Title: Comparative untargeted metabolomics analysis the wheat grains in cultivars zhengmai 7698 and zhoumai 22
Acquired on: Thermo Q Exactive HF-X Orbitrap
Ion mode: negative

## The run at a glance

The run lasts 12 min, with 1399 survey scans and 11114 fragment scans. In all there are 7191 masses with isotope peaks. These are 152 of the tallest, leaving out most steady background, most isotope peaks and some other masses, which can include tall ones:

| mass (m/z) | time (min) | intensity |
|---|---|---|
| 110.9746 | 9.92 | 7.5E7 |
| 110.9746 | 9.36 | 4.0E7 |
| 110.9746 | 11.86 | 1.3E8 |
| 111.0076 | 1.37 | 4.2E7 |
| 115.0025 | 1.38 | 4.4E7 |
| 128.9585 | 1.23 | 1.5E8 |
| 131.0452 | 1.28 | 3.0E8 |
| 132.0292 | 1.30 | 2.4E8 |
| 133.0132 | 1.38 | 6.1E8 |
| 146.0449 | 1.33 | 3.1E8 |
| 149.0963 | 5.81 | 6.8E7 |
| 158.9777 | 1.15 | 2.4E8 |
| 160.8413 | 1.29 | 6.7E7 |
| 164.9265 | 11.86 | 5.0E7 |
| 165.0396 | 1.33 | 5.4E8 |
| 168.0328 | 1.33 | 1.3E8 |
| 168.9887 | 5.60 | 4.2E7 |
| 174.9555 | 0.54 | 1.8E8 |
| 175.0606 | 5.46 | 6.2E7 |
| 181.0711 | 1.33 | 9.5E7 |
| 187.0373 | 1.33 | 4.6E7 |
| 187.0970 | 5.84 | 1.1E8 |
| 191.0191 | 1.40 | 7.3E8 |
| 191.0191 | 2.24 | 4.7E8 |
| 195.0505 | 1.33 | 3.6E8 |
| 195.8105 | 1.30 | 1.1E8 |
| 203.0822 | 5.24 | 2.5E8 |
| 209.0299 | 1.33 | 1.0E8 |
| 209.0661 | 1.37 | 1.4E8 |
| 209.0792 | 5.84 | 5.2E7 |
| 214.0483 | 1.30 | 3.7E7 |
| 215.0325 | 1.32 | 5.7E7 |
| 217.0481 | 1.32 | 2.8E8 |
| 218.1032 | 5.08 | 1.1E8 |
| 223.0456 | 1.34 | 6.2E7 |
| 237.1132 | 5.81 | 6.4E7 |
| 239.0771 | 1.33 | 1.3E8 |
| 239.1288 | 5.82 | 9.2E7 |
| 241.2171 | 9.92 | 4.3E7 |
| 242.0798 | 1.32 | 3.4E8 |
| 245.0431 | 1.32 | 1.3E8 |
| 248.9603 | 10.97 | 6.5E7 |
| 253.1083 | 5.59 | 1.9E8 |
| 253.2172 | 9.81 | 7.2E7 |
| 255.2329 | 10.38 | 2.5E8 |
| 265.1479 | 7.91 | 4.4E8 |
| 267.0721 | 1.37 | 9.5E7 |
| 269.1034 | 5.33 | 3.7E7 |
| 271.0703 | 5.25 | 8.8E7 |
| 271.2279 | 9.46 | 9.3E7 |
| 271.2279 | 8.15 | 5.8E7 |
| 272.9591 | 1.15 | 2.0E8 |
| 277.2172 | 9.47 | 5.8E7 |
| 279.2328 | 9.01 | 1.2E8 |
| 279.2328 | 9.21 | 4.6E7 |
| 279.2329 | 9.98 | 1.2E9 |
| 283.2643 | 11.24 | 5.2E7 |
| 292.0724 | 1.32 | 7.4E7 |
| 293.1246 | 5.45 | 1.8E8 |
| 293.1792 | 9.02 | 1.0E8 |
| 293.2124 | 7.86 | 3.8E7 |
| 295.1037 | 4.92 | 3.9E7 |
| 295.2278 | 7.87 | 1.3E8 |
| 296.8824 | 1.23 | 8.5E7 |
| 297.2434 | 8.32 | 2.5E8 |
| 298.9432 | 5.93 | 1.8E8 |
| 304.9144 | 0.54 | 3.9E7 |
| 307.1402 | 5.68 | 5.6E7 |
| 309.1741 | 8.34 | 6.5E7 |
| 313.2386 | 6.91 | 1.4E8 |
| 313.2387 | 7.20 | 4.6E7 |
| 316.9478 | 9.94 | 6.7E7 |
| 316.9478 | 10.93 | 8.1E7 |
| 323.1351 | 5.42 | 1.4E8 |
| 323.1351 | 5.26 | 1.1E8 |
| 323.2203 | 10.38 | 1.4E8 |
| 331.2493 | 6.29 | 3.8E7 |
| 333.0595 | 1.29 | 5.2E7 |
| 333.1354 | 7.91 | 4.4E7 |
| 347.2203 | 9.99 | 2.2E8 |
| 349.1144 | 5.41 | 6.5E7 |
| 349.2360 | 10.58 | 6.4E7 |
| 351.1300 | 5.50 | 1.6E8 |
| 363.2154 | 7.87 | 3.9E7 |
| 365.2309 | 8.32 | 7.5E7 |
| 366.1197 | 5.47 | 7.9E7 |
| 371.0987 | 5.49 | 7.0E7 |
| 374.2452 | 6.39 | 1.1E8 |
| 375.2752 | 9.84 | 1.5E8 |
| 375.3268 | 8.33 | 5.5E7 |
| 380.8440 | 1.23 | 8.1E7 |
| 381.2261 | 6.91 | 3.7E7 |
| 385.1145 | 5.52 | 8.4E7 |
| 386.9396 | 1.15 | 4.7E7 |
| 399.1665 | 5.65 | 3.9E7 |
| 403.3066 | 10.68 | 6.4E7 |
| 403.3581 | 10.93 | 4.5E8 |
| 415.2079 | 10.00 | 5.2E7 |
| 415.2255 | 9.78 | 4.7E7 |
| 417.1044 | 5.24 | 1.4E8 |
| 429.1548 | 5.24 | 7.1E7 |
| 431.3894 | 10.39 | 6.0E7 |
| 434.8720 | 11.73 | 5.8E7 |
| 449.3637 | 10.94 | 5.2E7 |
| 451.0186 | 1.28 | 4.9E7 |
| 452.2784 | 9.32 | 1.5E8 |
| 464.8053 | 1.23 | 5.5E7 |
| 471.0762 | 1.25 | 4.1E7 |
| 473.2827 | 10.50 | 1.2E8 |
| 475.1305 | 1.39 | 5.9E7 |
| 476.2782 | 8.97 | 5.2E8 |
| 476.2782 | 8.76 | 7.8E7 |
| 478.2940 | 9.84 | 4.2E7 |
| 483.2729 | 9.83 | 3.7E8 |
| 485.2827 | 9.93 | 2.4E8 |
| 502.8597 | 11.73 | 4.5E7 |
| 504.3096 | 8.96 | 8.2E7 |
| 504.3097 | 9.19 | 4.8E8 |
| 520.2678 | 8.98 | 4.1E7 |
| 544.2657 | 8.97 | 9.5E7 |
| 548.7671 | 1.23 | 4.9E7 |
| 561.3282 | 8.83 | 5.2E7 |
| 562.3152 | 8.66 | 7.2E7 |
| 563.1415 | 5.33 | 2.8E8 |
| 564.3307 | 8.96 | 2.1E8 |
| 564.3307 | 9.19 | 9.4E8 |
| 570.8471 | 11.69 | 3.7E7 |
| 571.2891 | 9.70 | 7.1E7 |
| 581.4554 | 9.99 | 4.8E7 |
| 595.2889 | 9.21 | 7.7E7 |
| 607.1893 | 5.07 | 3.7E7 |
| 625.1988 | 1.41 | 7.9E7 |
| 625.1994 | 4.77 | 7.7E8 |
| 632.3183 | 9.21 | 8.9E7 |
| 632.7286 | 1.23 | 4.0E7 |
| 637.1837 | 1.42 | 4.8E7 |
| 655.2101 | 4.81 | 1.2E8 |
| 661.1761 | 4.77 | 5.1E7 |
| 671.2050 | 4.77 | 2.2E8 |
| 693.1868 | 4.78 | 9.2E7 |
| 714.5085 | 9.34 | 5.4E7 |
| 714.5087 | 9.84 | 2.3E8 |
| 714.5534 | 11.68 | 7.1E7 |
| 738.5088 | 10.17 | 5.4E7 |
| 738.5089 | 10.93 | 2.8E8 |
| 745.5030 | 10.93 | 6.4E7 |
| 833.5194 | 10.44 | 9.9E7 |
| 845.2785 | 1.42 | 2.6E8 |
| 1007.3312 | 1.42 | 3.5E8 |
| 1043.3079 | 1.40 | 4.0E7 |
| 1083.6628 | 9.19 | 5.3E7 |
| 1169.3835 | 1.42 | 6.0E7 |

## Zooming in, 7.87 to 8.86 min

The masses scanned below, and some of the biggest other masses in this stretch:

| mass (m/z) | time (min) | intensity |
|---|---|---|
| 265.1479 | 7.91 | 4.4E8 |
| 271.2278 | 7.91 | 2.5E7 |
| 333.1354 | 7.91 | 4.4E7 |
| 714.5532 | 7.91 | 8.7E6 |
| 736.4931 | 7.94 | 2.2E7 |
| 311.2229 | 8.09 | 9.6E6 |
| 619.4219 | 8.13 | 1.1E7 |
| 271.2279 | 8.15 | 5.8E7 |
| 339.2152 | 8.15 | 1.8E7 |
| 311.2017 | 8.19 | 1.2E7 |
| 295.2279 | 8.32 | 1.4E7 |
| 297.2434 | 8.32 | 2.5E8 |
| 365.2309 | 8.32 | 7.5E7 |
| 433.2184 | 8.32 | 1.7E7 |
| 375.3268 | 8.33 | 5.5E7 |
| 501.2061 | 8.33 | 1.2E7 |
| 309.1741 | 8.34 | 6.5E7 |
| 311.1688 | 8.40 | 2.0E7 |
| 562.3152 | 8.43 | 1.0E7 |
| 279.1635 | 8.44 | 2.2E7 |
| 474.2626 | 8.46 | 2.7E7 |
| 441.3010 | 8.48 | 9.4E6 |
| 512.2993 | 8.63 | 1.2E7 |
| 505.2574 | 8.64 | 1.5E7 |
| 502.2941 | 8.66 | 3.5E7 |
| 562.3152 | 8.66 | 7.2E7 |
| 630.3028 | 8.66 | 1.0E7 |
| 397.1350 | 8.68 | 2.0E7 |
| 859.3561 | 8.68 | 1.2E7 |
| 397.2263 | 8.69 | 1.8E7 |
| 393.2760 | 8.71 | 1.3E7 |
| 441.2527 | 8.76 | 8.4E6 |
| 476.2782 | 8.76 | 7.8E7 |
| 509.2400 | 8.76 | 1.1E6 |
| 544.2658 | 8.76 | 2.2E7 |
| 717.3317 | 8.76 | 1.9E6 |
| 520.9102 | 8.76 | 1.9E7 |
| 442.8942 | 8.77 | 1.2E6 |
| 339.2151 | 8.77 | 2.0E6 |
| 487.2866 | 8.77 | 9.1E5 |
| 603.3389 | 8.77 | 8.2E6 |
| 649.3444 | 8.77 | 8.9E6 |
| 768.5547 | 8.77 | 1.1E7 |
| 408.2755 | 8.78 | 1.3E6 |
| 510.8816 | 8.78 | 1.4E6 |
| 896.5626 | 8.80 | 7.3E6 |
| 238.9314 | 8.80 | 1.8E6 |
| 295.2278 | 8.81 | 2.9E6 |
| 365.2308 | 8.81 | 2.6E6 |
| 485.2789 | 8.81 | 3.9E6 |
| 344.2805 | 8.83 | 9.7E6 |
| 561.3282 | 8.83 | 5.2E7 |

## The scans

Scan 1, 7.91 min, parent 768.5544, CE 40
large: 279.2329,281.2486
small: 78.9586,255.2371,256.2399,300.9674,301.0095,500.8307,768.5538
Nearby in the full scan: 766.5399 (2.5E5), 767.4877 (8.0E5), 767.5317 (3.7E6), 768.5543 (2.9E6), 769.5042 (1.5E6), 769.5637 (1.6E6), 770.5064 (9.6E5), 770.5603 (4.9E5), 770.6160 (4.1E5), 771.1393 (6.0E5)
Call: Best ion formula, uncertain: C43H79NO8P-. A better scan would help confirm this.

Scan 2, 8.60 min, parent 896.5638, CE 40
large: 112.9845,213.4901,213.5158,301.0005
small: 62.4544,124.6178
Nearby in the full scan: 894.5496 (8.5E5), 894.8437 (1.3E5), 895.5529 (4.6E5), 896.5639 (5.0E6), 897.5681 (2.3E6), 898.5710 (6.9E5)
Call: Best ion formula, uncertain: C46H84NNaO12P-. Another ion of the same compound would help confirm this. Much of the strong signal is not assigned to this ion.

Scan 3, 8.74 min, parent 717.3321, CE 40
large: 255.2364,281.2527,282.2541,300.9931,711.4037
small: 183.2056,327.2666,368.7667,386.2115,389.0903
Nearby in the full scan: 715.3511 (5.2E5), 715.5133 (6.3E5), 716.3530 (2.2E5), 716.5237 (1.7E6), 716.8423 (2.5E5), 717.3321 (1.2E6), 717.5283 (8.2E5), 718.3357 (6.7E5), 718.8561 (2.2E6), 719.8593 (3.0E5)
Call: Best ion formula, uncertain: C32H54NaO16-. Another ion of the same compound would help confirm this.
Peak formulas, by exact mass: 327.2666: C23H35O-

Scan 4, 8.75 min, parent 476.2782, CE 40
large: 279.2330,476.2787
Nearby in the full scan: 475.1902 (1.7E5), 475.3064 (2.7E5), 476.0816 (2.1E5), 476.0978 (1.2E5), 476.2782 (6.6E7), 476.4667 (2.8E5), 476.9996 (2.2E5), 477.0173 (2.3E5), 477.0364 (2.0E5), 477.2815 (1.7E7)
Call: [M-H]- of LPE 18:2, C23H44NO7P (rule-based lipid annotation).

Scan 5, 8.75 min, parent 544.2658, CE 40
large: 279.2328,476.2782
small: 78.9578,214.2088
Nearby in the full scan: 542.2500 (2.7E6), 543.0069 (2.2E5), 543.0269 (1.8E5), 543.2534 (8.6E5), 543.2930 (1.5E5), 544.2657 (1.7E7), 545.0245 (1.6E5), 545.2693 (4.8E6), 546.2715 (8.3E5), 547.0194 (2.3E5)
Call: Comes out with scan 4, and the two masses fit one molecule, C23H44NO7P, as [M-H]- there and [M-H+HCOONa]- here. The ion is then C24H44NNaO9P-.

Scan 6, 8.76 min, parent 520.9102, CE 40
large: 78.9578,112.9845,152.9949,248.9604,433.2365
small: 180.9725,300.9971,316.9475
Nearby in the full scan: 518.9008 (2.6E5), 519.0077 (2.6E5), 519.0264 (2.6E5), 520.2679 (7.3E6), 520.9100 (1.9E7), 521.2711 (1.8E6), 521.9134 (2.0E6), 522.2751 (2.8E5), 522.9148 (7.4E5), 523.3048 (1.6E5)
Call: Likely inorganic or metal-containing ion.

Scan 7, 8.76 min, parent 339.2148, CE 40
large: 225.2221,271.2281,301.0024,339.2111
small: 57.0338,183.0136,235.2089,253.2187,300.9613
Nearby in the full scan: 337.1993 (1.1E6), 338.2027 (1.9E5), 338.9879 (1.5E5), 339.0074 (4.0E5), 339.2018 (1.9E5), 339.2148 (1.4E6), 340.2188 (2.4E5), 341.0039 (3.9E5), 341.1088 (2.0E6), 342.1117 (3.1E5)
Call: Best ion formula, uncertain: C17H32NaO5-. Another ion of the same compound would help confirm this.

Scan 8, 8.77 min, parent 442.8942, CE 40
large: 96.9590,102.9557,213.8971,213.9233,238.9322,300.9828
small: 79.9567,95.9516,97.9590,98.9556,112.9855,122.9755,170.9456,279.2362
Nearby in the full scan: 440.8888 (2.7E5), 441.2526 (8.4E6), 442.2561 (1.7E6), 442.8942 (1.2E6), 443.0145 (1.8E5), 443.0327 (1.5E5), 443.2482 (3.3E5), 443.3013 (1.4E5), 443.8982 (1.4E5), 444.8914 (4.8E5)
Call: Likely inorganic or metal-containing ion. The spectrum may be mixed.

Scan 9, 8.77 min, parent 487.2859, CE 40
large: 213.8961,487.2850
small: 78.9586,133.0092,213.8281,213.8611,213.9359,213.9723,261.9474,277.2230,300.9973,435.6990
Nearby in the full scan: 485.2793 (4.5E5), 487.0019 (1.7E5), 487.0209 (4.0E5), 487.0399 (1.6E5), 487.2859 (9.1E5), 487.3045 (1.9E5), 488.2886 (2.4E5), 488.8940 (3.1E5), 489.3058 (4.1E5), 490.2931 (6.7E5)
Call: Best ion formula, uncertain: C22H45O9S-. The selected precursor is its M+2 isotope peak. The spectrum may be mixed.

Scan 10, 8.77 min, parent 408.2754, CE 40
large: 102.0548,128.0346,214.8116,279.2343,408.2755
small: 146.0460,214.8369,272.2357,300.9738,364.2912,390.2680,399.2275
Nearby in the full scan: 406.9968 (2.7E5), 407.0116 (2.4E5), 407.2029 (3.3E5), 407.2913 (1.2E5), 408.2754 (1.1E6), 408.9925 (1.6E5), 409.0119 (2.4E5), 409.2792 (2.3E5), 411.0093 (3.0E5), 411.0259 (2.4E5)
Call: No confident match or formula.

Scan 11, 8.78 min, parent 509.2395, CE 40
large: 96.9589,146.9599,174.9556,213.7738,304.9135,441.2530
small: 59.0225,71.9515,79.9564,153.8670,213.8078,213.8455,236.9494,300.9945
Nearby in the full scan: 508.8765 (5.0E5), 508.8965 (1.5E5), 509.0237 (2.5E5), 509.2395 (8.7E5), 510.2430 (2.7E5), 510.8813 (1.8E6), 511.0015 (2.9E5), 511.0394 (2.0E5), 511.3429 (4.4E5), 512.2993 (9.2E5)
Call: Best ion formula, uncertain: C21H42NaO10S-. Another ion of the same compound would help confirm this. The spectrum may be mixed.

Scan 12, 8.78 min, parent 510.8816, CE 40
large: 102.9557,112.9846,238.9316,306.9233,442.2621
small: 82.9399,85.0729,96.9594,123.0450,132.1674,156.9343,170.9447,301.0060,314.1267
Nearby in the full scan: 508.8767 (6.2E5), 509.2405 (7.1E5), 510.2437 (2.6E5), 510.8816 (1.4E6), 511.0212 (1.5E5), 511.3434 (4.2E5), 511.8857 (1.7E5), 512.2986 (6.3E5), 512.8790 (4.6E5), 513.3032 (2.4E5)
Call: Likely inorganic or metal-containing ion.

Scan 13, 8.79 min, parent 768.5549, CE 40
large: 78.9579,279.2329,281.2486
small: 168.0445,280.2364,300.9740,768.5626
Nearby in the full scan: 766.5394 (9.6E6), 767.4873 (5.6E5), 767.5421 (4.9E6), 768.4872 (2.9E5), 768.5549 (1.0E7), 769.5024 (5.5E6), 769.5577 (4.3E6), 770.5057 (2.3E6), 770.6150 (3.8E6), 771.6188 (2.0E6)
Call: Best ion formula, uncertain: C43H79NO8P-. A better scan would help confirm this.

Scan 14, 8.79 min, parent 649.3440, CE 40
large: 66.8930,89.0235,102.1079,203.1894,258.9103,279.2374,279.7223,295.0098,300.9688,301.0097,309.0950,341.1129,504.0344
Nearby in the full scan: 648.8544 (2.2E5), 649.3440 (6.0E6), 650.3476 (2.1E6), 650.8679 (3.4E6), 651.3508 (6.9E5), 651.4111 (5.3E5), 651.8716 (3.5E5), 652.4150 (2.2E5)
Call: Best ion formula, uncertain: C31H53O14-. A better scan would help confirm this. Much of the strong signal is not assigned to this ion.

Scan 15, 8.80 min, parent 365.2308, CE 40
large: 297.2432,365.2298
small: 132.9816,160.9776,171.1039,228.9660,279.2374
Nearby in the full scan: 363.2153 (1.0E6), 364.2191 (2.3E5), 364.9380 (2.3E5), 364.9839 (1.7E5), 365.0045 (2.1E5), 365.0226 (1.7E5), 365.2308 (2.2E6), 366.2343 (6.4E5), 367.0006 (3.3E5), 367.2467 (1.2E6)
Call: Composition C19H34NaO5-; not identified further. Another ion of the same compound would help confirm this.

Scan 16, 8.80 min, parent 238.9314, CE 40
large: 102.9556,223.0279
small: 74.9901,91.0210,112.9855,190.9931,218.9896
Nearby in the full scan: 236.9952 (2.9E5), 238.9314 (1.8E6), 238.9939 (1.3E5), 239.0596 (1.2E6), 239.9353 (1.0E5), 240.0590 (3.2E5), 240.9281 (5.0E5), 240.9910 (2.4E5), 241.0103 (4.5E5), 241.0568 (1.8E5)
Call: Likely salt cluster ion: C3H3O6ClNa3-. A better scan would help confirm this.

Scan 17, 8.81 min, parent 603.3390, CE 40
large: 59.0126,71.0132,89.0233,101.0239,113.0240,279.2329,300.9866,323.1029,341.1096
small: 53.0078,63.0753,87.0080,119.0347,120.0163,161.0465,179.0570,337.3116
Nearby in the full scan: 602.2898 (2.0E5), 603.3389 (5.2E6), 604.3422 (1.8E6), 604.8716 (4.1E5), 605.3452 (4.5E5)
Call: Appears at about the same time as scan 14, and together they fit one molecule, C30H52O12, as [M+HCOO]- there and [M-H]- here. So this ion is probably C30H51O12-.

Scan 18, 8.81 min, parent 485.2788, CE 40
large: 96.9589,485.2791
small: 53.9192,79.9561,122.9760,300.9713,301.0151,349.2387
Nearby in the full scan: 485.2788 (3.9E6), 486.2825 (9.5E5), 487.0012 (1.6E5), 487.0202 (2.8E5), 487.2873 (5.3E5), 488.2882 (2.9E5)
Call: Formula candidates: C22H45O9S- 0.38.

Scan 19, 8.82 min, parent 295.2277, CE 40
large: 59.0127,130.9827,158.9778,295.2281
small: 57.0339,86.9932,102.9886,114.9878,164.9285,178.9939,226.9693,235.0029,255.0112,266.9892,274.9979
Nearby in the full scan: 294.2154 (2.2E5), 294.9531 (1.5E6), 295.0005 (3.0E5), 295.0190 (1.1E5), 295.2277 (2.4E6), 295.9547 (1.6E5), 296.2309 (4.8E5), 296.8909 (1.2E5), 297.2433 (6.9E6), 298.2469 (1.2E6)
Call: Unknown.

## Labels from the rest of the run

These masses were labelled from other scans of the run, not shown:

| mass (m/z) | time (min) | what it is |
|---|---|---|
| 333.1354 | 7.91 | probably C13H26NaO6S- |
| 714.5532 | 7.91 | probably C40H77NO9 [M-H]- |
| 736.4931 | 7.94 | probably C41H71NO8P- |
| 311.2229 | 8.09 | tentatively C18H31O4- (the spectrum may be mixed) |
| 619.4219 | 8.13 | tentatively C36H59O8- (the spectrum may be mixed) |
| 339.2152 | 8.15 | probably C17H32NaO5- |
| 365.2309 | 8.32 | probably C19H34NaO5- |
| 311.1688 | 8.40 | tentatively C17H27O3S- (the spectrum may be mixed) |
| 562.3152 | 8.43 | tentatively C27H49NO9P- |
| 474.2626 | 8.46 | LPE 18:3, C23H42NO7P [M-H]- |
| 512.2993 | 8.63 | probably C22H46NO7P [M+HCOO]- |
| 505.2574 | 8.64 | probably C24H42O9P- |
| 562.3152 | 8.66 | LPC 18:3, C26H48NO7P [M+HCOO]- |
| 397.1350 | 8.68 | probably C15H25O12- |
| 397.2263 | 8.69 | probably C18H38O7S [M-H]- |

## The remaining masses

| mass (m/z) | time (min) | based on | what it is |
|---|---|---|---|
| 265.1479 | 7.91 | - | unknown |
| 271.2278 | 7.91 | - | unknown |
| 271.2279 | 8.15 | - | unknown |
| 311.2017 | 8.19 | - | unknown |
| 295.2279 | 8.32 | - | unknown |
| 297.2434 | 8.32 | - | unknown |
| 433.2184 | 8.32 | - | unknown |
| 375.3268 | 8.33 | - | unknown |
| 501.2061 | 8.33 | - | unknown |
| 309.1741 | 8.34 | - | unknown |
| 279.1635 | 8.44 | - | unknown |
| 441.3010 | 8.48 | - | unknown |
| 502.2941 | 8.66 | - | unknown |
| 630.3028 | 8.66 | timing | probably [M+HCOO+HCOONa]- of the molecule that gives 562.3152 (LPC 18:3) |
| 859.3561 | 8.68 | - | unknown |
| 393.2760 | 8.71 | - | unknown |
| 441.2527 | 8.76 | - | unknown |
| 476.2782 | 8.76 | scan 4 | LPE 18:2, C23H44NO7P [M-H]- |
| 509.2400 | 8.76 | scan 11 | tentatively C21H42NaO10S- (the spectrum may be mixed) |
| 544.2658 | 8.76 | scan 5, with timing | probably [M-H+HCOONa]- of the molecule that gives 476.2782 (LPE 18:2) |
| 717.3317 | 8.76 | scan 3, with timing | probably [M+HCOO+HCOONa]- of the molecule that gives 649.3444 (tentatively C30H52O12) |
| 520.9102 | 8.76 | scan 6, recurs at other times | probably an inorganic or metal-containing ion (perhaps background, or a peak's tail) |
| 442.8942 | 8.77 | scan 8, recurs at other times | probably an inorganic or metal-containing ion (perhaps background, or a peak's tail) |
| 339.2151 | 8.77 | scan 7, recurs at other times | tentatively C17H32NaO5- (perhaps background, or a peak's tail) |
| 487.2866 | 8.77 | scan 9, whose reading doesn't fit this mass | unknown |
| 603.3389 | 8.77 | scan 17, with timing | probably [M-H]- of the molecule that gives 649.3444 (tentatively C30H52O12) |
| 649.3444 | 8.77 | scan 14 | tentatively C31H53O14- (the spectrum may be mixed), which with 603.3389 and 717.3317 fits [M+HCOO]- of C30H52O12 |
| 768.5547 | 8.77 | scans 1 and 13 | tentatively C43H79NO8P- |
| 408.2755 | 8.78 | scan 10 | unknown |
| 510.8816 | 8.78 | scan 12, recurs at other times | probably an inorganic or metal-containing ion (perhaps background, or a peak's tail) |
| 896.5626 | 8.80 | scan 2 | tentatively C46H84NNaO12P- (the spectrum may be mixed) |
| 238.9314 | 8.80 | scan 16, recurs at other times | probably a salt cluster ion (perhaps background, or a peak's tail) |
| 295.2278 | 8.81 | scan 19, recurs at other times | unknown (perhaps background, or a peak's tail) |
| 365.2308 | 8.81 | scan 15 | probably C19H34NaO5- |
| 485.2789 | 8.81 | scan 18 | unknown |
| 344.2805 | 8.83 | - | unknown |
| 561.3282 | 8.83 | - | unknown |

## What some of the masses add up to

- At 8.66 min, 2 masses probably come from one molecule, LPC 18:3 (C26H48NO7P): 562.3152 [M+HCOO]- and 630.3028 [M+HCOO+HCOONa]-.
- At 8.76 min, 2 masses probably come from one molecule, LPE 18:2 (C23H44NO7P): 476.2782 [M-H]- and 544.2658 [M-H+HCOONa]-.
- At 8.77 min, 3 masses probably come from one molecule, C30H52O12: 649.3444 [M+HCOO]-, 603.3389 [M-H]- and 717.3317 [M+HCOO+HCOONa]-.